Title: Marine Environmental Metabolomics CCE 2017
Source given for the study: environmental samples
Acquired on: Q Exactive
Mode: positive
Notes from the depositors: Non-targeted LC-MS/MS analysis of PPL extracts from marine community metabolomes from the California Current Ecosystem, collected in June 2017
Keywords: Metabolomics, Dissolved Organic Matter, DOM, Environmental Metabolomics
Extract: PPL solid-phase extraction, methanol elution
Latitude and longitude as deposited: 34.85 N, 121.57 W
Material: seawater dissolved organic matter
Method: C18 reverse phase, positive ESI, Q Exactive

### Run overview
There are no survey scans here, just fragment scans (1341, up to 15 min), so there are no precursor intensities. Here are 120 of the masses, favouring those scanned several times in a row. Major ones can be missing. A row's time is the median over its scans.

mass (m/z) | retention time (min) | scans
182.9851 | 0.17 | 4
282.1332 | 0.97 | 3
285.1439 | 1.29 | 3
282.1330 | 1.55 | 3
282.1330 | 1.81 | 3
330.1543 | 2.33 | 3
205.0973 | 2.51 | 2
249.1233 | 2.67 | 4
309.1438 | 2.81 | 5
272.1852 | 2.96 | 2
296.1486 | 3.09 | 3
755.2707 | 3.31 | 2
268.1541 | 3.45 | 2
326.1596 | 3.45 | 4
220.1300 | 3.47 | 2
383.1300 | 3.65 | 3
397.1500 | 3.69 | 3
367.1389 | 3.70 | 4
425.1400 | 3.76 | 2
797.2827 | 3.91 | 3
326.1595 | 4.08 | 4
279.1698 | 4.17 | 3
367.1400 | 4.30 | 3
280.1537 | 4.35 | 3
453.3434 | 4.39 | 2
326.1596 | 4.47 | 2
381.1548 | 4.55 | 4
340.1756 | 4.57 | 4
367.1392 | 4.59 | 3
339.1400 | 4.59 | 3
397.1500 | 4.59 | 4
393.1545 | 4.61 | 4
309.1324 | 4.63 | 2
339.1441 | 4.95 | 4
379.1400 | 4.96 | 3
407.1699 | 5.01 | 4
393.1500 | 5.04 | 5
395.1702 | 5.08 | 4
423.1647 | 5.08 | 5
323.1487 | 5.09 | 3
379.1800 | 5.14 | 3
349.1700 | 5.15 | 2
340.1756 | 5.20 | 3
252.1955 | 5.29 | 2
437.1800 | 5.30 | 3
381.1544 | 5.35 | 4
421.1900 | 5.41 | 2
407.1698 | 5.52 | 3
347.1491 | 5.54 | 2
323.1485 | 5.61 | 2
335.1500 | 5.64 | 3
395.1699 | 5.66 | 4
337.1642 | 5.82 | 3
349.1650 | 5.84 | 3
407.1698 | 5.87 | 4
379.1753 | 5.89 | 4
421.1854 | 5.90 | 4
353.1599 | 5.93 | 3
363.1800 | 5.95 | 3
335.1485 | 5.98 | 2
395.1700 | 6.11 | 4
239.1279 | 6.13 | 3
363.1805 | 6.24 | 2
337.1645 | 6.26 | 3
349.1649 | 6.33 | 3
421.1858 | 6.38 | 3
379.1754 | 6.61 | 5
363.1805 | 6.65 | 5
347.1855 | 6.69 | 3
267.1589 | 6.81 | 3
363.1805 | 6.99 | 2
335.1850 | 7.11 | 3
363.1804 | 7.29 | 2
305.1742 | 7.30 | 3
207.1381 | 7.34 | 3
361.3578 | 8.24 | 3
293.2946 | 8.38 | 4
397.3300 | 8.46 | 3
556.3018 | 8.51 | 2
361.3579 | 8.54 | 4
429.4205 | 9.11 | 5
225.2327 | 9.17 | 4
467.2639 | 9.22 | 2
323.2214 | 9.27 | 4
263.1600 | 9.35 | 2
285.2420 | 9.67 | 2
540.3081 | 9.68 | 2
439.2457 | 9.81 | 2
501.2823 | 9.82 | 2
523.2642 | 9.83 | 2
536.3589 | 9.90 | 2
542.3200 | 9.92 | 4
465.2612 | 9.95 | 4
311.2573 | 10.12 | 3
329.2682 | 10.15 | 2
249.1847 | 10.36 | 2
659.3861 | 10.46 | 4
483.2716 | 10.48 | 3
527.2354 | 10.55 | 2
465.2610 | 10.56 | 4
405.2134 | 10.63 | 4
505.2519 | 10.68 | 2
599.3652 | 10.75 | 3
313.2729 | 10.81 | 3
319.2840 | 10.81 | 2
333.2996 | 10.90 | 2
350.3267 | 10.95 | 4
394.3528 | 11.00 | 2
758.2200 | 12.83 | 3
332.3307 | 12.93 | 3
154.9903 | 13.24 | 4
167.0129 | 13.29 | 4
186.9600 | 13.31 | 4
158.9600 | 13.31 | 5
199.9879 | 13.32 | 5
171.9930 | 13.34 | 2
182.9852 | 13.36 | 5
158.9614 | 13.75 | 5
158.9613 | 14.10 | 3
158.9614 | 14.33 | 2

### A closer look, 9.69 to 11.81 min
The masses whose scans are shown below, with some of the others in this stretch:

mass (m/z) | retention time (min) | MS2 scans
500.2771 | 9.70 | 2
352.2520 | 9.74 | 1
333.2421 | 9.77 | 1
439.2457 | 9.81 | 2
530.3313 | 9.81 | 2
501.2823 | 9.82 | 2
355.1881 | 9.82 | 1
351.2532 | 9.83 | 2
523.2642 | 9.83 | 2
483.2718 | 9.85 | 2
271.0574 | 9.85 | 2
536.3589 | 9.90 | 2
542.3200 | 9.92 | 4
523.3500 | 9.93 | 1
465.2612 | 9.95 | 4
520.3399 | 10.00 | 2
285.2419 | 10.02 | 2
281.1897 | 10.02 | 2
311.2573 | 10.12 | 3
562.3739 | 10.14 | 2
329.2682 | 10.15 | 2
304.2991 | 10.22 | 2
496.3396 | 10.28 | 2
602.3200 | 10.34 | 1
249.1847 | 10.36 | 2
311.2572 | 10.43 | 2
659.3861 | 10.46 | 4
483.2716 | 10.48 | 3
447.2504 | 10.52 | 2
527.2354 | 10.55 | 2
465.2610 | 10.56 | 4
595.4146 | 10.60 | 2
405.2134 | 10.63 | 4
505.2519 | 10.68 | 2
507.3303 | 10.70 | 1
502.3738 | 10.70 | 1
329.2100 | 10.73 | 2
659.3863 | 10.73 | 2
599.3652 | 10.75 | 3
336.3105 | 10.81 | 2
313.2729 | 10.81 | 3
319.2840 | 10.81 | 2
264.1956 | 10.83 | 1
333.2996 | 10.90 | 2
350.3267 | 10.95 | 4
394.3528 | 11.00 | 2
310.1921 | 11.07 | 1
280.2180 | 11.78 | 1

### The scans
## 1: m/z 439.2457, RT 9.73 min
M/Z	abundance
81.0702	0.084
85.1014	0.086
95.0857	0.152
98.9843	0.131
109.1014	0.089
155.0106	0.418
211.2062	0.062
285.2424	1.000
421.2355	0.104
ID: Composition C20H40O8P+; not identified further. Estimated probability 0.97.
Peak assignments:
- m/z 81.0702 C6H9+
- m/z 85.1014 C6H13+
- m/z 95.0857 C7H11+
- m/z 98.9843 H4O4P+
- m/z 109.1014 C8H13+
- m/z 155.0106 C3H8O5P+
- m/z 211.2062 C14H27O+
- m/z 285.2424 C17H33O3+
- m/z 421.2355 C20H38O7P+ loss of H2O

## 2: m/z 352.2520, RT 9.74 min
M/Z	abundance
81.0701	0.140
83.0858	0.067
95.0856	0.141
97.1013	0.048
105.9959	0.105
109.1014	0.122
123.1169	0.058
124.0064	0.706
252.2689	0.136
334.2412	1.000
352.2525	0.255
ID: C17H38NO4S+; most likely C17H37NO4S as [M+H]+. No structure assigned. Estimated probability 0.99. Likely class: Organic sulfonic acids and derivatives.
Peak assignments:
- m/z 81.0701 C6H9+
- m/z 83.0858 C6H11+
- m/z 95.0856 C7H11+
- m/z 97.1013 C7H13+
- m/z 105.9959 C2H4NO2S+
- m/z 109.1014 C8H13+
- m/z 123.1169 C9H15+
- m/z 124.0064 C2H6NO3S+
- m/z 252.2689 C17H34N+
- m/z 334.2412 C17H36NO3S+ loss of H2O
- m/z 352.2525 C17H38NO4S+ precursor

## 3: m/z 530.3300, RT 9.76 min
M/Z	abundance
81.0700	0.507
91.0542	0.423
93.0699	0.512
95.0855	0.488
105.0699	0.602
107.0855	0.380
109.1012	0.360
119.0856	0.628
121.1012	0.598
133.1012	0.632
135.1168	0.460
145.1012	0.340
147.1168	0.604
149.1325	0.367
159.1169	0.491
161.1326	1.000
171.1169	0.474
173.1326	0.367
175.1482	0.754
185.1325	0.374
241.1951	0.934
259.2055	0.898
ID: C27H48NO9+; most likely C27H44O9 as [M+NH4]+. No structure assigned. Estimated probability 0.97.
Peak assignments:
- m/z 81.0700 C6H9+
- m/z 91.0542 C7H7+
- m/z 93.0699 C7H9+
- m/z 95.0855 C7H11+
- m/z 105.0699 C8H9+
- m/z 107.0855 C8H11+
- m/z 109.1012 C8H13+
- m/z 119.0856 C9H11+
- m/z 121.1012 C9H13+
- m/z 135.1168 C10H15+
- m/z 147.1168 C11H15+
- m/z 149.1325 C11H17+
- m/z 159.1169 C12H15+
- m/z 161.1326 C12H17+
- m/z 171.1169 C13H15+
- m/z 173.1326 C13H17+
- m/z 175.1482 C13H19+
- m/z 185.1325 C14H17+
- m/z 241.1951 C18H25+
- m/z 259.2055 C18H27O+

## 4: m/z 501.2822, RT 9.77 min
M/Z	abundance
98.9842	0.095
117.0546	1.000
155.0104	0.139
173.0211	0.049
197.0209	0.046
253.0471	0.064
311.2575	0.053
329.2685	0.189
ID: Tentatively the lipid LPG 16:0;O (C22H45O10P, [M+H]+). Estimated probability 0.63.
Peak assignments:
- m/z 98.9842 H4O4P+
- m/z 117.0546 C5H9O3+
- m/z 155.0104 C3H8O5P+
- m/z 173.0211 C3H10O6P+
- m/z 197.0209 C5H10O6P+
- m/z 253.0471 C8H14O7P+
- m/z 311.2575 C19H35O3+
- m/z 329.2685 C19H37O4+

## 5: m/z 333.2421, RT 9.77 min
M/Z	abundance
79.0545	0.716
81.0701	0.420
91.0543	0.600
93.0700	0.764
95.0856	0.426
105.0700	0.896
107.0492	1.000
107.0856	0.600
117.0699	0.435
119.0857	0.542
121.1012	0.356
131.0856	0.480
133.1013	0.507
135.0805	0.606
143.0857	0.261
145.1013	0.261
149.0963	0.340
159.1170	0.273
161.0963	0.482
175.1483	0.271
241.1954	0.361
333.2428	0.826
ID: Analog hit: 7-ethenyl-1,4a,7-trimethyl-6-oxo-2,3,4,8,8a,9,10,10a-octahydrophenanthrene-1-carboxylic acid | C=CC1(C)CC2CCC3C(C)(C(=O)O)CCCC3(C)C2=CC1=O | [M+H]+ | delta +16.0313 | +CH4. Formula C21H32O3, [M+H]+. The formula is firmer than the structure.
Peak assignments:
- m/z 79.0545 C6H7+
- m/z 81.0701 C6H9+
- m/z 91.0543 C7H7+
- m/z 93.0700 C7H9+
- m/z 95.0856 C7H11+
- m/z 105.0700 C8H9+
- m/z 107.0492 C7H7O+
- m/z 107.0856 C8H11+
- m/z 117.0699 C9H9+
- m/z 119.0857 C9H11+
- m/z 121.1012 C9H13+
- m/z 131.0856 C10H11+
- m/z 135.0805 C9H11O+
- m/z 143.0857 C11H11+
- m/z 149.0963 C10H13O+
- m/z 159.1170 C12H15+
- m/z 175.1483 C13H19+
- m/z 333.2428 C21H33O3+ precursor

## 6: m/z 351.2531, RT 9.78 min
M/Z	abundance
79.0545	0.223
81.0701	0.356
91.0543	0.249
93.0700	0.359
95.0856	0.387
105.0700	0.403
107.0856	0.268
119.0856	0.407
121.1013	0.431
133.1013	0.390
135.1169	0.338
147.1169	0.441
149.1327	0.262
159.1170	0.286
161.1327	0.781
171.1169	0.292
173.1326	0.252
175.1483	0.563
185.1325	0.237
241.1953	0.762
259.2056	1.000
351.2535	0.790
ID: Composition C21H35O4+; not identified further. Estimated probability 1.00.
Peak assignments:
- m/z 79.0545 C6H7+
- m/z 81.0701 C6H9+
- m/z 91.0543 C7H7+
- m/z 93.0700 C7H9+
- m/z 95.0856 C7H11+
- m/z 105.0700 C8H9+
- m/z 107.0856 C8H11+
- m/z 119.0856 C9H11+
- m/z 121.1013 C9H13+
- m/z 135.1169 C10H15+
- m/z 147.1169 C11H15+
- m/z 149.1327 C11H17+
- m/z 159.1170 C12H15+
- m/z 161.1327 C12H17+
- m/z 171.1169 C13H15+
- m/z 173.1326 C13H17+
- m/z 175.1483 C13H19+
- m/z 185.1325 C14H17+
- m/z 241.1953 C18H25+
- m/z 259.2056 C18H27O+ loss of C3H8O3
- m/z 351.2535 C21H35O4+ precursor

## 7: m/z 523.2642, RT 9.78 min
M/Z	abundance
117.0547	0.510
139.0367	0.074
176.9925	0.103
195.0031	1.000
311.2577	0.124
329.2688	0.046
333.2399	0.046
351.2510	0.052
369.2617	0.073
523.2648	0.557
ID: Elutes with scan 4, and the two masses fit one molecule, C22H45O10P, as [M+H]+ there and [M+Na]+ here. The ion is then C22H45NaO10P+.
Peak assignments:
- m/z 117.0547 C5H9O3+
- m/z 139.0367 C5H8NaO3+
- m/z 176.9925 C3H7NaO5P+
- m/z 195.0031 C3H9NaO6P+
- m/z 311.2577 C19H35O3+
- m/z 329.2688 C19H37O4+
- m/z 351.2510 C19H36NaO4+
- m/z 369.2617 C19H38NaO5+
- m/z 523.2648 C22H45NaO10P+ precursor

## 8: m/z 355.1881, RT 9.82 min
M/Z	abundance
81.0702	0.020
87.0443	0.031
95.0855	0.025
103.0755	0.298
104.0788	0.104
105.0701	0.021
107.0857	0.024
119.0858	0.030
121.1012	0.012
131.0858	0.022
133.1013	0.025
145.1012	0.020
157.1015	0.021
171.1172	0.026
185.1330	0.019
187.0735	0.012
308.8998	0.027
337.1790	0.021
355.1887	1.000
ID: C20H28NaO4+; most likely C20H28O4 as [M+Na]+. No structure assigned. Estimated probability 0.78.
Peak assignments:
- m/z 81.0702 C6H9+
- m/z 87.0443 C4H7O2+
- m/z 95.0855 C7H11+
- m/z 103.0755 C5H11O2+
- m/z 105.0701 C8H9+
- m/z 107.0857 C8H11+
- m/z 119.0858 C9H11+
- m/z 121.1012 C9H13+
- m/z 131.0858 C10H11+
- m/z 157.1015 C12H13+
- m/z 171.1172 C13H15+
- m/z 185.1330 C14H17+
- m/z 187.0735 C10H12NaO2+
- m/z 337.1790 C20H26NaO3+ loss of H2O
- m/z 355.1887 C20H28NaO4+ precursor

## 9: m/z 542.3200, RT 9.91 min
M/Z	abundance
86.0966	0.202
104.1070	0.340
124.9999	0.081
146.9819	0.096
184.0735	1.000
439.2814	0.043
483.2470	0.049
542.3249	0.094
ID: Tentative composition C26H50NNaO7P+. This scan alone may not settle the call. Estimated probability 0.85.
Peak assignments:
- m/z 86.0966 C5H12N+
- m/z 104.1070 C5H14NO+
- m/z 146.9819 C2H5NaO4P+
- m/z 483.2470 C23H41NaO7P+ loss of C3H9N
- m/z 542.3249 C26H50NNaO7P+ precursor

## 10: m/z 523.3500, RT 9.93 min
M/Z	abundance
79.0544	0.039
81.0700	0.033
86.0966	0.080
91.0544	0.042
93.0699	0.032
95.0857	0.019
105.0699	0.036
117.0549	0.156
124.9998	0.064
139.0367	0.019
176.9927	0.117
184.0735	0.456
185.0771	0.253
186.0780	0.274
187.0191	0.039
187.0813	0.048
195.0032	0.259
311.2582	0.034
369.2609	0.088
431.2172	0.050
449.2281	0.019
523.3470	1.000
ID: Fragments with one fitting formula: 117.0549 C5H9O3+, 105.0699 C8H9+, 93.0699 C7H9+, 91.0544 C7H7+, 86.0966 C5H12N+, 81.0700 C6H9+, 79.0544 C6H7+. No confident formula. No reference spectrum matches.

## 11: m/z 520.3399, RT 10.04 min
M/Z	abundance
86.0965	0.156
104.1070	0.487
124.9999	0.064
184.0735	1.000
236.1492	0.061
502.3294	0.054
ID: lysophosphatidylcholine; LPC 18:2; C26H50NO7P; [M+H]+. The chain is known only by its carbons and double bonds.
Peak assignments:
- m/z 86.0965 C5H12N+
- m/z 104.1070 C5H14NO+
- m/z 124.9999 C2H6O4P+
- m/z 184.0735 C5H15NO4P+
- m/z 502.3294 C26H49NO6P+ loss of H2O

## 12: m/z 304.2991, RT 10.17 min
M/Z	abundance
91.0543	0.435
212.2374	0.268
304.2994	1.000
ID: Benzododecinium, CCCCCCCCCCCC[N+](C)(C)Cc1ccccc1 or a close isomer (C21H38N, [M]+). Estimated probability 0.97.
Peak assignments:
- m/z 91.0543 C7H7+
- m/z 212.2374 C14H30N+ loss of C7H8
- m/z 304.2994 C21H38N+ precursor

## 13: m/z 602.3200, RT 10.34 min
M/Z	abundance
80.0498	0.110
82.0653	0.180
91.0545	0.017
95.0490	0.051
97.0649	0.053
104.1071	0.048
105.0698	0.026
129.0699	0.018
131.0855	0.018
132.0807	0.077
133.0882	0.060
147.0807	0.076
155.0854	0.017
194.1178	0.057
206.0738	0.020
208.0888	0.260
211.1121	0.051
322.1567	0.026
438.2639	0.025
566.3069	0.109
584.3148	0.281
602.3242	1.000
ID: Fragments with one fitting formula: 155.0854 C12H11+, 132.0807 C9H10N+, 131.0855 C10H11+, 129.0699 C10H9+, 105.0698 C8H9+, 104.1071 C5H14NO+, 97.0649 C6H9O+, 95.0490 C6H7O+, 91.0545 C7H7+, 82.0653 C5H8N+, 80.0498 C5H6N+. Possible markers: 104.1071 (choline). No confident formula. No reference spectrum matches.

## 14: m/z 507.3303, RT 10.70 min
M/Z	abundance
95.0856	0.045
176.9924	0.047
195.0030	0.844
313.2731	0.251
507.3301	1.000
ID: Tentative composition C27H48NaO7+. This ion alone may not settle the call.

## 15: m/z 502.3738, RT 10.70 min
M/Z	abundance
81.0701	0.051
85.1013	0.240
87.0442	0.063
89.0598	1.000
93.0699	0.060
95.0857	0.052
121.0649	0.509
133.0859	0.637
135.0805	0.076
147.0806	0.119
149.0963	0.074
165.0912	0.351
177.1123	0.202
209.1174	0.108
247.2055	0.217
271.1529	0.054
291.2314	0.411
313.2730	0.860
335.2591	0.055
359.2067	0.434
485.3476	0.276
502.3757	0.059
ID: Tentatively CCCCCCCCCc1ccc(OCCOCCOCCOCCOCCOCCO)cc1 or a related isomer (C27H48O7, [M+NH4]+). Estimated probability 0.52.
Possible structures for C27H48O7 [M+NH4]+ (probability):
- CCCCCCCCCc1ccc(OCCOCCOCCOCCOCCOCCO)cc1: 0.37
- CCCCCCC(C)(C)c1ccc(OCCOCCOCCOCCOCCOCCO)cc1: 0.07
- CCCCCCCCCc1ccccc1OCCOCCOCCOCCOCCOCCO: 0.07
- not listed: 0.49
Peak assignments:
- m/z 81.0701 C6H9+
- m/z 85.1013 C6H13+
- m/z 87.0442 C4H7O2+
- m/z 93.0699 C7H9+
- m/z 95.0857 C7H11+
- m/z 121.0649 C8H9O+
- m/z 135.0805 C9H11O+
- m/z 147.0806 C10H11O+
- m/z 149.0963 C10H13O+
- m/z 165.0912 C10H13O2+
- m/z 209.1174 C12H17O3+
- m/z 247.2055 C17H27O+
- m/z 313.2730 C19H37O3+
- m/z 359.2067 C18H31O7+
- m/z 485.3476 C27H49O7+ loss of NH3
- m/z 502.3757 C27H52NO7+ precursor

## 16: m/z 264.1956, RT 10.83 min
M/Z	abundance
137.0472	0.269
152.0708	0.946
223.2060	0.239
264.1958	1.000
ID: Tentative composition C16H26NO2+. Estimated probability 0.58.
Possible structures for C16H25NO2 [M+H]+ (probability):
- octan-2-yl 4-(methylamino)benzoate, CCCCCCC(C)OC(=O)c1ccc(NC)cc1: 0.09
- 2-ethylhexyl 4-(methylamino)benzoate, CCCCC(CC)COC(=O)c1ccc(NC)cc1: 0.06
- not listed: 0.85
Peak assignments:
- m/z 137.0472 C7H7NO2+•
- m/z 152.0708 C8H10NO2+
- m/z 264.1958 C16H26NO2+ precursor

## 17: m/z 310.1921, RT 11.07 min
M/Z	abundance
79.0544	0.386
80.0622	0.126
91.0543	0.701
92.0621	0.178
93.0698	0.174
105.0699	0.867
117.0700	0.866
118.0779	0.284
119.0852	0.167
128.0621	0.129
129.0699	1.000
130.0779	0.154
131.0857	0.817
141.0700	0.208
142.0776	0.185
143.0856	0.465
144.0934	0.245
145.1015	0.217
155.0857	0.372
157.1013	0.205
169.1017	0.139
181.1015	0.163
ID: Tentative composition C19H24N3O+. Estimated probability 0.74.
Peak assignments:
- m/z 79.0544 C6H7+
- m/z 91.0543 C7H7+
- m/z 92.0621 C7H8+•
- m/z 93.0698 C7H9+
- m/z 105.0699 C8H9+
- m/z 117.0700 C9H9+
- m/z 118.0779 C9H10+•
- m/z 119.0852 C9H11+
- m/z 128.0621 C10H8+•
- m/z 129.0699 C10H9+
- m/z 130.0779 C10H10+•
- m/z 131.0857 C10H11+
- m/z 141.0700 C11H9+
- m/z 142.0776 C11H10+•
- m/z 143.0856 C11H11+
- m/z 144.0934 C11H12+•
- m/z 155.0857 C12H11+
- m/z 157.1013 C12H13+
- m/z 169.1017 C13H13+
- m/z 181.1015 C14H13+

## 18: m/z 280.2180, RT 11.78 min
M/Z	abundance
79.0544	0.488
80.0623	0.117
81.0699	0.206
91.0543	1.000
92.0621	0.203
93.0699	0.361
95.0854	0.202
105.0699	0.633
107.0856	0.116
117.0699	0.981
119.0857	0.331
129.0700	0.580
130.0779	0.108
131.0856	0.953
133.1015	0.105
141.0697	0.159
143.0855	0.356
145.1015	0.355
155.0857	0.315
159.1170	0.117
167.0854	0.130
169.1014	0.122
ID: Fragments with one fitting formula: 79.0544 C6H7+. No confident formula. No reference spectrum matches.

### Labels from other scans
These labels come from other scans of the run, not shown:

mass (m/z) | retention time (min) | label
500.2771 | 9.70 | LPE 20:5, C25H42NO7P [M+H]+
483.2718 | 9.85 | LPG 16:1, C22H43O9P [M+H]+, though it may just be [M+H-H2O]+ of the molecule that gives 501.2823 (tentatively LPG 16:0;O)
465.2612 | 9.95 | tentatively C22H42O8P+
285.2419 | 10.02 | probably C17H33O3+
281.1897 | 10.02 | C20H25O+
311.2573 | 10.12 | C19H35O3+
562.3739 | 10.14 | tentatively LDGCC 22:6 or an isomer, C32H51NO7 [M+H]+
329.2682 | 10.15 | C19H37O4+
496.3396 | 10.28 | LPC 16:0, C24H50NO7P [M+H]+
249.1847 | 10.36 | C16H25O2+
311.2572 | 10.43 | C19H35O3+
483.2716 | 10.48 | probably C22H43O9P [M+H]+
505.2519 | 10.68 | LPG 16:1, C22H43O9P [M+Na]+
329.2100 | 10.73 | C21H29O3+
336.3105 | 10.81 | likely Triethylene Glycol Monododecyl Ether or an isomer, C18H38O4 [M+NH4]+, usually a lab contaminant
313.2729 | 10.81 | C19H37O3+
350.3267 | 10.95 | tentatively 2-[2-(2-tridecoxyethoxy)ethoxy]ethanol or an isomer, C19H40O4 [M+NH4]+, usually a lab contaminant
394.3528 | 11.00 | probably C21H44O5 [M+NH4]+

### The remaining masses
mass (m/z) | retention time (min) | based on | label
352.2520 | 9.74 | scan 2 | probably C17H37NO4S [M+H]+
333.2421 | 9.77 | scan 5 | probably C21H32O3 [M+H]+
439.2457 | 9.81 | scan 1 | C20H40O8P+
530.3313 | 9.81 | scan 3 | probably C27H44O9 [M+NH4]+
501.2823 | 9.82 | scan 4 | tentatively LPG 16:0;O, C22H45O10P [M+H]+
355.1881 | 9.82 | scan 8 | probably C20H28O4 [M+Na]+
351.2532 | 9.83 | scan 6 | C21H35O4+
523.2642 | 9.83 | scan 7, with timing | probably [M+Na]+ of the molecule that gives 501.2823 (tentatively LPG 16:0;O)
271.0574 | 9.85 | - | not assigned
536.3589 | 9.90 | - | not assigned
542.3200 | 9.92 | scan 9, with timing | probably [M+Na]+ of the molecule that gives 520.3399 (LPC 18:2)
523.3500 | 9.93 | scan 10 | not assigned
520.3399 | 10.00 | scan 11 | LPC 18:2, C26H50NO7P [M+H]+
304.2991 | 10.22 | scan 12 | Benzododecinium or an isomer, C21H38N [M]+, usually a lab contaminant
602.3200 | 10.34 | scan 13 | not assigned
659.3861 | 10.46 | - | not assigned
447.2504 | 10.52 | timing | probably [M+H-2H2O]+ of the molecule that gives 483.2716 (C22H43O9P)
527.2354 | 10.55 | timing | probably [M+2Na-H]+ of the molecule that gives 483.2716 (C22H43O9P)
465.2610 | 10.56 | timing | probably [M+H-H2O]+ of the molecule that gives 483.2716 (C22H43O9P)
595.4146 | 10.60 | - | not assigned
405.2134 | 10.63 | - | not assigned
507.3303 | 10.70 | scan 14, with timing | probably [M+Na]+ of the molecule that gives 502.3738 (tentatively CCCCCCCCCc1ccc(OCCOCCOCCOCCOCCOCCO)cc1 or an isomer), usually a lab contaminant
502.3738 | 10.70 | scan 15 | tentatively CCCCCCCCCc1ccc(OCCOCCOCCOCCOCCOCCO)cc1 or an isomer, C27H48O7 [M+NH4]+, usually a lab contaminant
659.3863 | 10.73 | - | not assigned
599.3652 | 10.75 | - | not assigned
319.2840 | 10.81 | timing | probably [M+H]+ of the molecule that gives 336.3105 (likely Triethylene Glycol Monododecyl Ether or an isomer), usually a lab contaminant
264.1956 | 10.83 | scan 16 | tentatively C16H26NO2+
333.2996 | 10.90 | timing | probably [M+H]+ of the molecule that gives 350.3267 (tentatively 2-[2-(2-tridecoxyethoxy)ethoxy]ethanol or an isomer), usually a lab contaminant
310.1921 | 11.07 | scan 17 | tentatively C19H24N3O+
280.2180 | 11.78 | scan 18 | not assigned

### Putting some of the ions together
- At 9.82 min, 2 masses probably come from one molecule, tentatively LPG 16:0;O (C22H45O10P): 501.2823 [M+H]+ and 523.2642 [M+Na]+.
- At 10.00 min, 2 masses probably come from one molecule, LPC 18:2 (C26H50NO7P): 520.3399 [M+H]+ and 542.3200 [M+Na]+.
- At 10.48 min, 4 masses probably come from one molecule, C22H43O9P: 483.2716 [M+H]+, 465.2610 [M+H-H2O]+, 447.2504 [M+H-2H2O]+ and 527.2354 [M+2Na-H]+.
- At 10.70 min, 2 masses probably come from one molecule, tentatively CCCCCCCCCc1ccc(OCCOCCOCCOCCOCCOCCO)cc1 or an isomer (C27H48O7), usually a lab contaminant: 502.3738 [M+NH4]+ and 507.3303 [M+Na]+.
- At 10.81 min, 2 masses probably come from one molecule, likely Triethylene Glycol Monododecyl Ether or an isomer (C18H38O4), usually a lab contaminant: 336.3105 [M+NH4]+ and 319.2840 [M+H]+.
- At 10.95 min, 2 masses probably come from one molecule, tentatively 2-[2-(2-tridecoxyethoxy)ethoxy]ethanol or an isomer (C19H40O4), usually a lab contaminant: 350.3267 [M+NH4]+ and 333.2996 [M+H]+.